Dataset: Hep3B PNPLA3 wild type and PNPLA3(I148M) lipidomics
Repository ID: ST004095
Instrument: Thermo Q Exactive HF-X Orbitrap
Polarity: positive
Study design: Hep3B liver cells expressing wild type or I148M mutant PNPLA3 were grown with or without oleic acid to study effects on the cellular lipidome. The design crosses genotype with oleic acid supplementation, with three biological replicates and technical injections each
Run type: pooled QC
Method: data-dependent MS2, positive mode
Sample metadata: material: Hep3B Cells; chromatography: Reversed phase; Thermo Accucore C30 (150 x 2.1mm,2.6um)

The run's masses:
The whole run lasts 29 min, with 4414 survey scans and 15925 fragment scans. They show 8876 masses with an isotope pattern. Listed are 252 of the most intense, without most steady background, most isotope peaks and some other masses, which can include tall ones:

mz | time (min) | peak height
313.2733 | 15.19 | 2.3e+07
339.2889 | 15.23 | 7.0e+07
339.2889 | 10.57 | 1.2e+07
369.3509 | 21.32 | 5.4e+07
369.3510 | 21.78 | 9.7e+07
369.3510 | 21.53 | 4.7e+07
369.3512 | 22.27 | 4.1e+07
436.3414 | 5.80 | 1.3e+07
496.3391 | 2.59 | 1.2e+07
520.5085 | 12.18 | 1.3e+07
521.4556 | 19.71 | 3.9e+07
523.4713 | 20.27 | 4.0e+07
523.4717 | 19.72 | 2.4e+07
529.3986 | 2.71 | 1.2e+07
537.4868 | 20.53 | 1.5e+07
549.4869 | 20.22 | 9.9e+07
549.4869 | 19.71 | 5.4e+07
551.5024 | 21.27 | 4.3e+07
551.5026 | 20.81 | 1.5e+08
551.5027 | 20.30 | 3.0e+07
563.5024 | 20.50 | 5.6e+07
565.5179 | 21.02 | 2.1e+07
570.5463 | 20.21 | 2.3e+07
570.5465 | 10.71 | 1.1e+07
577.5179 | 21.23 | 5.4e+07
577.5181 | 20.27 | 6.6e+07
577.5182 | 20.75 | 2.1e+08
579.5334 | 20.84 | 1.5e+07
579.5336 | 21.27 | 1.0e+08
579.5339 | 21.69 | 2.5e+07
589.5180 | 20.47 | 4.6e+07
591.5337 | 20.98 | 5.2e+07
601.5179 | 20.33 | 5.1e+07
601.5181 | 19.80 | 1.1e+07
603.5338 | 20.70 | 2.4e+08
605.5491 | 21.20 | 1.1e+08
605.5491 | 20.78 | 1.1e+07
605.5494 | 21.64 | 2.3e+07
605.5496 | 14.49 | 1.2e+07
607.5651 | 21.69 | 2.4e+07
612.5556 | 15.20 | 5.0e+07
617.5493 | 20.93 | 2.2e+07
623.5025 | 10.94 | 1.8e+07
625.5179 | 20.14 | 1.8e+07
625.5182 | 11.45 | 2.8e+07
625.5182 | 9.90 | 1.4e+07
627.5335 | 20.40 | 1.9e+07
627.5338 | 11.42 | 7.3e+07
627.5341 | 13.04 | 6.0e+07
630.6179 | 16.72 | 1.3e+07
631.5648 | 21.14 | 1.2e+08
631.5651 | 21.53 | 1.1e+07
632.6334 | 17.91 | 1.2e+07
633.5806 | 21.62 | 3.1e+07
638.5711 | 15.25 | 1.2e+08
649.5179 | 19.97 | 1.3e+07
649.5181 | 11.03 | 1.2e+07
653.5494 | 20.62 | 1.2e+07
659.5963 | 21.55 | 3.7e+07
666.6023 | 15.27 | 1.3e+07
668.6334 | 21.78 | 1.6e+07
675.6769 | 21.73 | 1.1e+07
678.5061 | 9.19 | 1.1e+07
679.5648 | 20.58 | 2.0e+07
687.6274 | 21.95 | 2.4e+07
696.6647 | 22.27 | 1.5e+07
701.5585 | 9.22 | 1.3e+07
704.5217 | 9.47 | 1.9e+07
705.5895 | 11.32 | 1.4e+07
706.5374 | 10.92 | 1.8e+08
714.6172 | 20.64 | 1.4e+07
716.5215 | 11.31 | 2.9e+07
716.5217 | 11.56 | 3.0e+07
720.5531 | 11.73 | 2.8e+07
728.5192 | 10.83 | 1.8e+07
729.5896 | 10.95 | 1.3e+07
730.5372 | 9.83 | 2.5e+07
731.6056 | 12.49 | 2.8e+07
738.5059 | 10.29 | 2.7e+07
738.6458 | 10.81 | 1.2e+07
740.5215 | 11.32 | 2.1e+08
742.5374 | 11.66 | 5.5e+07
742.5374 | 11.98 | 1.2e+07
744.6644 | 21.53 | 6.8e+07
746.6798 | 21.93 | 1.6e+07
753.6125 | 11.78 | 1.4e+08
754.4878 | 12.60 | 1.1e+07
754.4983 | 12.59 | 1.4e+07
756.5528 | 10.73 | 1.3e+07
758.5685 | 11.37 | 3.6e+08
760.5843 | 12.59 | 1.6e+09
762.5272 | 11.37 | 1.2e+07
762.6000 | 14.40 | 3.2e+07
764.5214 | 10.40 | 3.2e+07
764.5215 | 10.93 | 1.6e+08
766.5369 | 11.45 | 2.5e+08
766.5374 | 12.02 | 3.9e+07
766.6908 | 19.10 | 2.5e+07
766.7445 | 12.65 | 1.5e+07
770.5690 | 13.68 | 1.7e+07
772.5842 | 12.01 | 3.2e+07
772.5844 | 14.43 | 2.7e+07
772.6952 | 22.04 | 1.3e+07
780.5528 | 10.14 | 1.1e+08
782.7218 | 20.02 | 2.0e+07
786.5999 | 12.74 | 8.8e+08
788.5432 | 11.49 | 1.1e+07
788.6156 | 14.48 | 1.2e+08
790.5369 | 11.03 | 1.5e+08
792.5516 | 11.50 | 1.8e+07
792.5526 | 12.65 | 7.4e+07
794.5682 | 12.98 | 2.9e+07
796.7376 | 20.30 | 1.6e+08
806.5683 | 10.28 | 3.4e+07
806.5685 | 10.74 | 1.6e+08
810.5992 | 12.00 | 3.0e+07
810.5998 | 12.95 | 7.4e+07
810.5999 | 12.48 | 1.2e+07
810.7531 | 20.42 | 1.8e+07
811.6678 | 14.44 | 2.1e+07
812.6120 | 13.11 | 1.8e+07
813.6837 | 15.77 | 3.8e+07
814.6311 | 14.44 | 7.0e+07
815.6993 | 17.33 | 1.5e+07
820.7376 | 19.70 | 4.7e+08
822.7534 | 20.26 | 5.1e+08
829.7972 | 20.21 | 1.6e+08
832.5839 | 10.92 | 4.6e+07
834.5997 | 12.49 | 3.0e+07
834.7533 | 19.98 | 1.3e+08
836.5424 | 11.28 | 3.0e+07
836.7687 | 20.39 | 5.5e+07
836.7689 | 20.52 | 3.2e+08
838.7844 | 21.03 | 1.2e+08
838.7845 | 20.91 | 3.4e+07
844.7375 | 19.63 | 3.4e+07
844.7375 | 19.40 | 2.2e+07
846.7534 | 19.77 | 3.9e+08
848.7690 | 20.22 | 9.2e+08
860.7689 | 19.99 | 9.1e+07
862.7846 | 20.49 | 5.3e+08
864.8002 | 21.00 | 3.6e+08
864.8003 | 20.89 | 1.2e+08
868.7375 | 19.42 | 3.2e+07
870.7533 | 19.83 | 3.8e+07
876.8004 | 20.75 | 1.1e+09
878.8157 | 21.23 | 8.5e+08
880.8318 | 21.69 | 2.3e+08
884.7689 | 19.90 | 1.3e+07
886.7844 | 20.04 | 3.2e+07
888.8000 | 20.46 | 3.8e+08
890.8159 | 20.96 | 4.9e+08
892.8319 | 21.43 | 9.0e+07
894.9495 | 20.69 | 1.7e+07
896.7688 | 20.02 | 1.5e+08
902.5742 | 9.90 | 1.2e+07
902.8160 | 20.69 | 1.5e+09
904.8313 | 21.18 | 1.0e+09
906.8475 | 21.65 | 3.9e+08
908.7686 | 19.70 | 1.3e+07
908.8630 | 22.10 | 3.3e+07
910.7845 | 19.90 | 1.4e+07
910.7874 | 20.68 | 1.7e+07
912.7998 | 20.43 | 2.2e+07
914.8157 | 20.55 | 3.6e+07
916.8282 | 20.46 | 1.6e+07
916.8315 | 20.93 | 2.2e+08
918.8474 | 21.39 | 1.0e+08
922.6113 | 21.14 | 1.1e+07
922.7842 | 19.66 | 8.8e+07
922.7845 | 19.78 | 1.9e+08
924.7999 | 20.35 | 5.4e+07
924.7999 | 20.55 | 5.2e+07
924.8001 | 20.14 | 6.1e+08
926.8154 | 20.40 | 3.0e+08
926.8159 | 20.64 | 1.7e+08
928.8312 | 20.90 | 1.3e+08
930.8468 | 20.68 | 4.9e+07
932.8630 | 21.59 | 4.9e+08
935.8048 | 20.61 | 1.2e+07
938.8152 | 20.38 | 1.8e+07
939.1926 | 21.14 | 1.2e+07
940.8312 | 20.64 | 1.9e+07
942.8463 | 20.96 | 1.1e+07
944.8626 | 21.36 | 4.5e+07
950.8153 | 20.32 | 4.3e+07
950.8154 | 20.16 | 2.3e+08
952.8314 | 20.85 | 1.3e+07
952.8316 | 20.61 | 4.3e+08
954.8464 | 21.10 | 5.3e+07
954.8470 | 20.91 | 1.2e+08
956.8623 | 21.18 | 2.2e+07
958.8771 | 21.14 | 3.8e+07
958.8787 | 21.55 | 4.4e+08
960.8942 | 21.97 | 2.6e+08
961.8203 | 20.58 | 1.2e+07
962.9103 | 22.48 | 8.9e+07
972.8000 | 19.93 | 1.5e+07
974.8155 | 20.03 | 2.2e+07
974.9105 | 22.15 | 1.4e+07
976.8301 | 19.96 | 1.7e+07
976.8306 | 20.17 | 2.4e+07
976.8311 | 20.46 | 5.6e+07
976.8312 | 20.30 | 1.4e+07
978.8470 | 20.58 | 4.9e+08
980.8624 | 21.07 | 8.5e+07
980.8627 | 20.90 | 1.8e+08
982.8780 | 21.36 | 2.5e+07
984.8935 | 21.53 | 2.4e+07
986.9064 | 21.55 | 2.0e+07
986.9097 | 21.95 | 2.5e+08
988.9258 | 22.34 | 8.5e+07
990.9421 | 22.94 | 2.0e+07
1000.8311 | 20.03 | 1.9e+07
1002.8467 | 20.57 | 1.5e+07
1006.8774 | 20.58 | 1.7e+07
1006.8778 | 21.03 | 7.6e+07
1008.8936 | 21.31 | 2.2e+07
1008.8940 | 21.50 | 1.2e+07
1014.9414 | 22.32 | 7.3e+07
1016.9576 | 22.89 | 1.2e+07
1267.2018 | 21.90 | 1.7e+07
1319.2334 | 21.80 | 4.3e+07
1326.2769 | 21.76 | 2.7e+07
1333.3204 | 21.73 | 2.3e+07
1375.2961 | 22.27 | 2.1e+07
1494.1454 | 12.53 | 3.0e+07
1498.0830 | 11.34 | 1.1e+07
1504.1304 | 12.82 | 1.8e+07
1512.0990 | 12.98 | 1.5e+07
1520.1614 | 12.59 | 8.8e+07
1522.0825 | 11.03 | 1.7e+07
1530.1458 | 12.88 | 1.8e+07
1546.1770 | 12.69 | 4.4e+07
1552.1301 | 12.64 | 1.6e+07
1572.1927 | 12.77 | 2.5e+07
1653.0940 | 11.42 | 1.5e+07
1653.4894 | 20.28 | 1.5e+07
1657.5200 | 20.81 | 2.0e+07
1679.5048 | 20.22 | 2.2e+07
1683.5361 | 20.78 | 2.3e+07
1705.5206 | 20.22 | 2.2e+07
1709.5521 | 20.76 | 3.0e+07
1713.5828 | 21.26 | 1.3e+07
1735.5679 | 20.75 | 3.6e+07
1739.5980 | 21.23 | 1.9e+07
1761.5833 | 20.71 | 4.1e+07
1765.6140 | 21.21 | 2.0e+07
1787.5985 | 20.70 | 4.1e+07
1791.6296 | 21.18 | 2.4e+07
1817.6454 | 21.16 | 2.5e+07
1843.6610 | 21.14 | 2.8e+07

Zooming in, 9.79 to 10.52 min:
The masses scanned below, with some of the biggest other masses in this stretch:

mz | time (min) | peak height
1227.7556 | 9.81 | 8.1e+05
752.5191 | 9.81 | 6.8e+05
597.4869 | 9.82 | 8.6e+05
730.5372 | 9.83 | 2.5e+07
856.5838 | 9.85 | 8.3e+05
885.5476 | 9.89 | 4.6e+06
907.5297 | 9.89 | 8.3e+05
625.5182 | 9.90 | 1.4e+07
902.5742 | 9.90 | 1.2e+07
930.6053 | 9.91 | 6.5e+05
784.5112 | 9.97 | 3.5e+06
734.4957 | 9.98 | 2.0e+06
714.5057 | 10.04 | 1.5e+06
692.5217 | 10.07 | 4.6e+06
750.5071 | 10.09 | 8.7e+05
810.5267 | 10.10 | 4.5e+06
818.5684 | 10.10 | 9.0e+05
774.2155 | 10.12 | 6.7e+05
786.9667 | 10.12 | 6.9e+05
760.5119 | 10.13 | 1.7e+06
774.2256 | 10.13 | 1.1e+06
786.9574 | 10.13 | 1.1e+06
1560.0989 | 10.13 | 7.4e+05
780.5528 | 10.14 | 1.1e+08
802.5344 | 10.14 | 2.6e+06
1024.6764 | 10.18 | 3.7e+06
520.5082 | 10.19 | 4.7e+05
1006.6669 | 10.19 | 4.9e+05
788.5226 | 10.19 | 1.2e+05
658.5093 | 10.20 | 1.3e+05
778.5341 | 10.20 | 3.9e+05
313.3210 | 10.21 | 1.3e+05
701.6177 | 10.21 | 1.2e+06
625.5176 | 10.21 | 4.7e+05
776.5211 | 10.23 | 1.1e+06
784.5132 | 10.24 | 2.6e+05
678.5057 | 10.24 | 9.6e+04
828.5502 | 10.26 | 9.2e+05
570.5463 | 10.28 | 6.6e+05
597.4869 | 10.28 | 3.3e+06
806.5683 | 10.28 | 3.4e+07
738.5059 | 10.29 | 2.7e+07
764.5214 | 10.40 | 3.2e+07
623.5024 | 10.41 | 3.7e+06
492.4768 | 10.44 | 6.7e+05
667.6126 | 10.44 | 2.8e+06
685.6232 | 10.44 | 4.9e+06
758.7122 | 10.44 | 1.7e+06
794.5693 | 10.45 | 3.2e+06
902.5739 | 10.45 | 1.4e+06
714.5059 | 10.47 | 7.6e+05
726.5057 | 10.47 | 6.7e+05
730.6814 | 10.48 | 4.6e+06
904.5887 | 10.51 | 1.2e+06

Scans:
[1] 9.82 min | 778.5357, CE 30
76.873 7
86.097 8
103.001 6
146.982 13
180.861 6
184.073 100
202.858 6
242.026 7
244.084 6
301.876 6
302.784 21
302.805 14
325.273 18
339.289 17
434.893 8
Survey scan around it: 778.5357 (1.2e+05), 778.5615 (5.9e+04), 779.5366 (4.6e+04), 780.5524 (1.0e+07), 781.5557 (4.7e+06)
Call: Likely formula C44H76NO8P ([M+H]+, ion C44H77NO8P+). Confidence 0.74.
Fragment ions: 86.097 = C5H12N+ | 184.073 = C5H15NO4P+ | 339.289 = C21H39O3+

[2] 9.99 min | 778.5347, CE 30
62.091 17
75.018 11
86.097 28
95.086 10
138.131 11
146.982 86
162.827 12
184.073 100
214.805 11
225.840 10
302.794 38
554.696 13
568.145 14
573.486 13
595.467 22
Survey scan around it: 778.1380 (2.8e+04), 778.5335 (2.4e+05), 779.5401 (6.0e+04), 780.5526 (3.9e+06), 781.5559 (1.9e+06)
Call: Ion formula C42H78NNaO8P+; adduct and structure open. Confidence 0.97.
Fragment ions: 86.097 = C5H12N+ | 95.086 = C7H11+ | 146.982 = C2H5NaO4P+ | 573.486 = C35H66NaO4+

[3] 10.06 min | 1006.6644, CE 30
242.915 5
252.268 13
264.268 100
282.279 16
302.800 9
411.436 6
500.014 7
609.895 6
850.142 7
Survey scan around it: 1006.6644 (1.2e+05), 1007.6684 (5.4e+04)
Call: Ion formula C52H96NO17+; adduct and structure open.

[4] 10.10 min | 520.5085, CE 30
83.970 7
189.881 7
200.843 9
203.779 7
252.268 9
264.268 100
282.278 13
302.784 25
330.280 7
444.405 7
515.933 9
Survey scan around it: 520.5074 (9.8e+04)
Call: Fragments are those of a ceramide. Mass fits Cer 18:1;O2/16:0, C34H67NO3, as [M+H-H2O]+.
Fragment ions: 252.268 = C17H34N+

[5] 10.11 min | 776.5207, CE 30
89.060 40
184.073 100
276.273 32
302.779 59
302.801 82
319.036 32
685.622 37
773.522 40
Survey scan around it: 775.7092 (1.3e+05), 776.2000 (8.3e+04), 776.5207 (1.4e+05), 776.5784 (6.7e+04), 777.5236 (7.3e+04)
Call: Ion formula probably C44H75NO8P+. Some main peaks are unassigned, so the spectrum may be mixed. The spectrum may be mixed.

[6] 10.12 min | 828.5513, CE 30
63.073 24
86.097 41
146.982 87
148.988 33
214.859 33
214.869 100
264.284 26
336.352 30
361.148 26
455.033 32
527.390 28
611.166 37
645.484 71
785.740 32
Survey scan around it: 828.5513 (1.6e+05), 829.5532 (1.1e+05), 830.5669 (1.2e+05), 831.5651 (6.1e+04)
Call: Ion formula probably C46H80NNaO8P+. A better scan would help confirm this.

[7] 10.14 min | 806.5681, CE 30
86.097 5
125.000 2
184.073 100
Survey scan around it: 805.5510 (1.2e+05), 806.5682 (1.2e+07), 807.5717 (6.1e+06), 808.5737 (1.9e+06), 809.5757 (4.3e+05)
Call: [M+H]+ of PC 38:6, C46H80NO8P. Confidence 0.97.
Fragment ions: 86.097 = C5H12N+ | 184.073 = C5H15NO4P+

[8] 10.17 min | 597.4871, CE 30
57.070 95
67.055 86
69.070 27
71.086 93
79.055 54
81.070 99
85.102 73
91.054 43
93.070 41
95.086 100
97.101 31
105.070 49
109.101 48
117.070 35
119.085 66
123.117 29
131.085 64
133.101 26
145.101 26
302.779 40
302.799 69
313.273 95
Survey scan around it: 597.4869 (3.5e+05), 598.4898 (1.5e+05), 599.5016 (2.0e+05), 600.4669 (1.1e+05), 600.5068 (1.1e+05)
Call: Ion formula C39H65O4+; adduct and structure open. Confidence 0.93.
Fragment ions: 57.070 = C4H9+ | 67.055 = C5H7+ | 69.070 = C5H9+ | 71.086 = C5H11+ | 79.055 = C6H7+ | 81.070 = C6H9+ | 85.102 = C6H13+ | 91.054 = C7H7+ | 93.070 = C7H9+ | 95.086 = C7H11+ | 97.101 = C7H13+ | 105.070 = C8H9+ | 109.101 = C8H13+ | 117.070 = C9H9+ | 119.085 = C9H11+ | 123.117 = C9H15+ | 131.085 = C10H11+ | 133.101 = C10H13+ | 145.101 = C11H13+

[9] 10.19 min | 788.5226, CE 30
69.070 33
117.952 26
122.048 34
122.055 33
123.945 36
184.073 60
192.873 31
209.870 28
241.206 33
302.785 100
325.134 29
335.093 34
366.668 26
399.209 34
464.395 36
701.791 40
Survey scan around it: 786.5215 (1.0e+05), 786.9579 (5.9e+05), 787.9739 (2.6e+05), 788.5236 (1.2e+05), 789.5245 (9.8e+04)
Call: Precursor ion composition C45H75NO8P+; no structure assigned.
Fragment ions: 69.070 = C5H9+ | 184.073 = C5H15NO4P+ | 335.093 = C20H15O5+ | 399.209 = C24H32O3P+

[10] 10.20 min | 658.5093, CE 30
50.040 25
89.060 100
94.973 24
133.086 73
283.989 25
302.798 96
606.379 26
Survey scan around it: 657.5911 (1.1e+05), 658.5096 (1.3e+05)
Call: Ion formula probably C33H72NO11+. Some main peaks are unassigned, so the spectrum may be mixed.

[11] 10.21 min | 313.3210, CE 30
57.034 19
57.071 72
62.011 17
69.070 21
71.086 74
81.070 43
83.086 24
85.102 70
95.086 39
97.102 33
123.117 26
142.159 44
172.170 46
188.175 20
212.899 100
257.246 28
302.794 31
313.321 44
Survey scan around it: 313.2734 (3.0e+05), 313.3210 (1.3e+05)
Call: Ion formula probably C19H41N2O+. This spectrum alone may not be enough to confirm it. Confidence 0.67. The spectrum may be mixed.
Fragment ions: 57.034 = C3H5O+ | 57.071 = C4H9+ | 69.070 = C5H9+ | 71.086 = C5H11+ | 81.070 = C6H9+ | 83.086 = C6H11+ | 85.102 = C6H13+ | 95.086 = C7H11+ | 97.102 = C7H13+ | 123.117 = C9H15+ | 142.159 = C9H20N+ (C10H21NO lost) | 172.170 = C10H22NO+ (C9H19N lost) | 313.321 = C19H41N2O+ precursor

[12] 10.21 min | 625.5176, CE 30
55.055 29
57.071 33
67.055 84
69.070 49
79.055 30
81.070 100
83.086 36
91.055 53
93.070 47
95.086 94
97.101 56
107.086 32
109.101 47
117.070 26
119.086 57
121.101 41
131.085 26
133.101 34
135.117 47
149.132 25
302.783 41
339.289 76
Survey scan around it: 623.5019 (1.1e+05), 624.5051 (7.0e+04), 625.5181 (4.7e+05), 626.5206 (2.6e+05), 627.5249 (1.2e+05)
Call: Likely formula C41H70O5 ([M+H-H2O]+, ion C41H69O4+). Confidence 0.90.
Fragment ions: 55.055 = C4H7+ | 57.071 = C4H9+ | 67.055 = C5H7+ | 69.070 = C5H9+ | 79.055 = C6H7+ | 81.070 = C6H9+ | 83.086 = C6H11+ | 91.055 = C7H7+ | 93.070 = C7H9+ | 95.086 = C7H11+ | 97.101 = C7H13+ | 107.086 = C8H11+ | 109.101 = C8H13+ | 117.070 = C9H9+ | 119.086 = C9H11+ | 121.101 = C9H13+ | 131.085 = C10H11+ | 133.101 = C10H13+ | 135.117 = C10H15+ | 149.132 = C11H17+

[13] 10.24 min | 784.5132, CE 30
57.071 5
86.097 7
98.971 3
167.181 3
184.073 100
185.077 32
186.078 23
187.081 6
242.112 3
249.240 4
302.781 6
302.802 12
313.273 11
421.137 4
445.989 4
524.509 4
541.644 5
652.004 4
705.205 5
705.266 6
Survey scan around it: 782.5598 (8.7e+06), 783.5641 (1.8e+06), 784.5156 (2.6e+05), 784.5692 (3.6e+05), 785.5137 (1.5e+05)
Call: Probably PS 36:4, C42H74NO10P, as [M+H]+. A better scan would help confirm this. Confidence 0.77. The spectrum may be mixed.
Fragment ions: 57.071 = C4H9+ | 86.097 = C5H12N+ | 184.073 = C5H15NO4P+

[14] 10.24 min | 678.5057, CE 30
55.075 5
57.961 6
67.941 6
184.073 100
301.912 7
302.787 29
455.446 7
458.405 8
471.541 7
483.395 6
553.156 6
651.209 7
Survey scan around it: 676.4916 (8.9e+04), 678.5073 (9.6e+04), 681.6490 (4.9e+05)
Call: phosphatidylcholine; PC 28:0; C36H72NO8P; [M+H]+. Only the total of carbons and double bonds is known.
Fragment ions: 184.073 = C5H15NO4P+ | 455.446 = C29H59O3+

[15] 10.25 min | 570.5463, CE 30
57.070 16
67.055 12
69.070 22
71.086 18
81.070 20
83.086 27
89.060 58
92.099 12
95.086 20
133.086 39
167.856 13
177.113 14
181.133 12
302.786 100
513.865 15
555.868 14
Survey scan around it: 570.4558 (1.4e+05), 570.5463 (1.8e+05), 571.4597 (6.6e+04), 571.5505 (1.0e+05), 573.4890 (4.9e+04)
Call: No confident match or formula.

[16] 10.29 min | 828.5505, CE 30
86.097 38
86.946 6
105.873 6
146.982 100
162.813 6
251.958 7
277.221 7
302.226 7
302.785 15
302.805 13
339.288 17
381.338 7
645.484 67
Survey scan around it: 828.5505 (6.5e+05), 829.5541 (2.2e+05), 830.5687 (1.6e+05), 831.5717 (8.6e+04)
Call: Elutes with scan 7, and together they fit one molecule, C46H80NO8P, as [M+H]+ there and [M+Na]+ here. Probably PC 38:6, C46H80NO8P, as [M+Na]+. Confidence 0.82.
Fragment ions: 86.097 = C5H12N+ | 146.982 = C2H5NaO4P+ | 339.288 = C19H40NaO3+ | 381.338 = C24H45O3+ | 645.484 = C34H71NaO7P+ (C12H9NO lost)

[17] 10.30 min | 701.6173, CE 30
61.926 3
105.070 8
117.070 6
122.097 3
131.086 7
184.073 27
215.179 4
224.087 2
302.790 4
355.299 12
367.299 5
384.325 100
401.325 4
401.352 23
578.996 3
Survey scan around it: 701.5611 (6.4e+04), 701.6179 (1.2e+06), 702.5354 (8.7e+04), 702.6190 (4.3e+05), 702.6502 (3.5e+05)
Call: Ion formula probably C44H81N2O4+. Confidence 0.57.
Candidates for C44H80N2O4 [M+H]+, with the chance of each: CCCCCCC(O)CCCCCCCCCCC(=O)NCc1cccc(CNC(=O)CCCCCCCCCCC(O)CCCCCC)c1 (0.27) | other (0.73)
Fragment ions: 105.070 = C8H9+ | 117.070 = C9H9+ | 131.086 = C10H11+ | 367.299 = C26H39O+

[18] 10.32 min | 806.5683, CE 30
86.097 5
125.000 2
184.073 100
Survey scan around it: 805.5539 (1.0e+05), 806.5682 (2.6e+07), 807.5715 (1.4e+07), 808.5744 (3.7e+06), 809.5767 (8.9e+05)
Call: [M+H]+ of PC 38:6, C46H80NO8P. Confidence 0.96.
Fragment ions: 86.097 = C5H12N+ | 184.073 = C5H15NO4P+

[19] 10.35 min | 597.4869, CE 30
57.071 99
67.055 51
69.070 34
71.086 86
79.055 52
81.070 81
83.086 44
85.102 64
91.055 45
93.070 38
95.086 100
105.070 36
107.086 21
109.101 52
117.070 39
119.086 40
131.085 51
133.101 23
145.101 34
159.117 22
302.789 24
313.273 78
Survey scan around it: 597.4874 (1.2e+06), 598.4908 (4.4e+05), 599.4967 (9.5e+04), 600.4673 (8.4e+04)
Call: Ion formula C39H65O4+; adduct and structure open. Confidence 0.93.
Fragment ions: 57.071 = C4H9+ | 67.055 = C5H7+ | 69.070 = C5H9+ | 71.086 = C5H11+ | 79.055 = C6H7+ | 81.070 = C6H9+ | 83.086 = C6H11+ | 85.102 = C6H13+ | 91.055 = C7H7+ | 93.070 = C7H9+ | 95.086 = C7H11+ | 105.070 = C8H9+ | 107.086 = C8H11+ | 109.101 = C8H13+ | 117.070 = C9H9+ | 119.086 = C9H11+ | 131.085 = C10H11+ | 133.101 = C10H13+ | 145.101 = C11H13+ | 159.117 = C12H15+

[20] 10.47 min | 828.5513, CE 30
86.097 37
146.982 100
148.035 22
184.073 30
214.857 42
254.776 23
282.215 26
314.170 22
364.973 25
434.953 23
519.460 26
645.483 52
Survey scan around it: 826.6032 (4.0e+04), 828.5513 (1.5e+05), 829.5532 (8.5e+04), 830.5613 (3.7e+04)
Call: This mass peaks at the same time as that of scan 7, and together they fit one molecule, C46H80NO8P, as [M+H]+ there and [M+Na]+ here. Probably PC 38:6, C46H80NO8P, as [M+Na]+. A better scan would help confirm this. Confidence 0.83.
Fragment ions: 86.097 = C5H12N+ | 146.982 = C2H5NaO4P+ | 645.483 = C34H71NaO7P+ (C12H9NO lost)

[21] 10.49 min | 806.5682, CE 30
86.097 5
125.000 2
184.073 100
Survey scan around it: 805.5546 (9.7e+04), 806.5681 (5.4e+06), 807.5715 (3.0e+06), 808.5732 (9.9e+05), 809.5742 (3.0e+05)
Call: [M+H]+ of PC 38:6, C46H80NO8P. Confidence 0.97.
Fragment ions: 86.097 = C5H12N+ | 184.073 = C5H15NO4P+

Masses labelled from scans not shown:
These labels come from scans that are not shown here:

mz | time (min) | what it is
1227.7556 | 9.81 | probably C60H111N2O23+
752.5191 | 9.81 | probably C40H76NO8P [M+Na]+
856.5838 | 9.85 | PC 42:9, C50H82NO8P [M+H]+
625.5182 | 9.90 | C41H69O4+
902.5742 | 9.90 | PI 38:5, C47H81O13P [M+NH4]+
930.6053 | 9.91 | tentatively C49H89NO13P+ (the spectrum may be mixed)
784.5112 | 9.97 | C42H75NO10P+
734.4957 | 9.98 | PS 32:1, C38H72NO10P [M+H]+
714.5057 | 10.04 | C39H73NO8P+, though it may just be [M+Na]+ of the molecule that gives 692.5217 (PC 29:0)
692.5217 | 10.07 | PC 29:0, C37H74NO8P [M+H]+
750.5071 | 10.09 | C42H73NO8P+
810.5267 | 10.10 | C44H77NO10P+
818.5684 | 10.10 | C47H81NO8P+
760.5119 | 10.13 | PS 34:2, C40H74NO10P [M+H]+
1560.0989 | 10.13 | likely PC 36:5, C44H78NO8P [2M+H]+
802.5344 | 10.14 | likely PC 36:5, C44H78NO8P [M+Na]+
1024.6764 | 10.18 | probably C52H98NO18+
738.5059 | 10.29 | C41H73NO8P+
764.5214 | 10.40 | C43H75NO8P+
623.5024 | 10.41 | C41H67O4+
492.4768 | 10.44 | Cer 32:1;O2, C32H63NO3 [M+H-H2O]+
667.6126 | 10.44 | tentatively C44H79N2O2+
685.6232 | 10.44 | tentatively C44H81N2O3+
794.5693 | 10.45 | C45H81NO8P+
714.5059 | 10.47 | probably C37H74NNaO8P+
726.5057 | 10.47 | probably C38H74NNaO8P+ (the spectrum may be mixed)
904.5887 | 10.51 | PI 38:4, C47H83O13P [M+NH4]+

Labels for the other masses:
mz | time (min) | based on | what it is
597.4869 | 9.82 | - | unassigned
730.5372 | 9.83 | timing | probably [M+H]+ of the molecule that gives 752.5191 (C40H76NO8P)
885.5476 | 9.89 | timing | probably [M+H]+ of the molecule that gives 902.5742 (PI 38:5)
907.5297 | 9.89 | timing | probably [M+Na]+ of the molecule that gives 902.5742 (PI 38:5)
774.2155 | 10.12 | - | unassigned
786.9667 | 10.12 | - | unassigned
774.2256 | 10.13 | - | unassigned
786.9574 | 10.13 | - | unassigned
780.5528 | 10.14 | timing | probably [M+H]+ of the molecule that gives 802.5344 (likely PC 36:5)
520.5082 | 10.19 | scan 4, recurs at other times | Cer 18:1;O2/16:0, C34H67NO3 [M+H-H2O]+ (perhaps background, or a peak's tail)
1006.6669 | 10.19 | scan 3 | probably C52H96NO17+
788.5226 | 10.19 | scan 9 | C45H75NO8P+
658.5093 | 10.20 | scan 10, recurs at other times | tentatively C33H72NO11+ (the spectrum may be mixed) (perhaps background, or a peak's tail)
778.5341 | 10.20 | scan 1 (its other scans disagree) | probably C44H76NO8P [M+H]+
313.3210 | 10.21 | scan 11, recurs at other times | tentatively C19H41N2O+ (the spectrum may be mixed) (perhaps background, or a peak's tail)
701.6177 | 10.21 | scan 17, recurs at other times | tentatively C44H81N2O4+ (perhaps background, or a peak's tail)
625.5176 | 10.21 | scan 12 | probably C41H70O5 [M+H-H2O]+
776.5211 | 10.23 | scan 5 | tentatively C44H75NO8P+ (the spectrum may be mixed)
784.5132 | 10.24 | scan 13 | likely PS 36:4, C42H74NO10P [M+H]+ (the spectrum may be mixed)
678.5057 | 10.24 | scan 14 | PC 28:0, C36H72NO8P [M+H]+
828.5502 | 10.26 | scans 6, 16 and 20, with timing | probably [M+Na]+ of the molecule that gives 806.5683 (PC 38:6)
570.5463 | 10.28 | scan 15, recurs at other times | unassigned (perhaps background, or a peak's tail)
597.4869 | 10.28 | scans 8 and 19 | C39H65O4+
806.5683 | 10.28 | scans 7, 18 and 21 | PC 38:6, C46H80NO8P [M+H]+
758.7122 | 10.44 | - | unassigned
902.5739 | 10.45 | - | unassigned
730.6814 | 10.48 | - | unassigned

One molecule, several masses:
- At 9.81 min, 2 masses probably come from one molecule, C40H76NO8P: 752.5191 [M+Na]+ and 730.5372 [M+H]+.
- At 9.90 min, 3 masses probably come from one molecule, PI 38:5 (C47H81O13P): 902.5742 [M+NH4]+, 885.5476 [M+H]+ and 907.5297 [M+Na]+.
- At 10.14 min, 2 masses probably come from one molecule, likely PC 36:5 (C44H78NO8P): 802.5344 [M+Na]+ and 780.5528 [M+H]+.
- At 10.28 min, 2 masses probably come from one molecule, PC 38:6 (C46H80NO8P): 806.5683 [M+H]+ and 828.5502 [M+Na]+.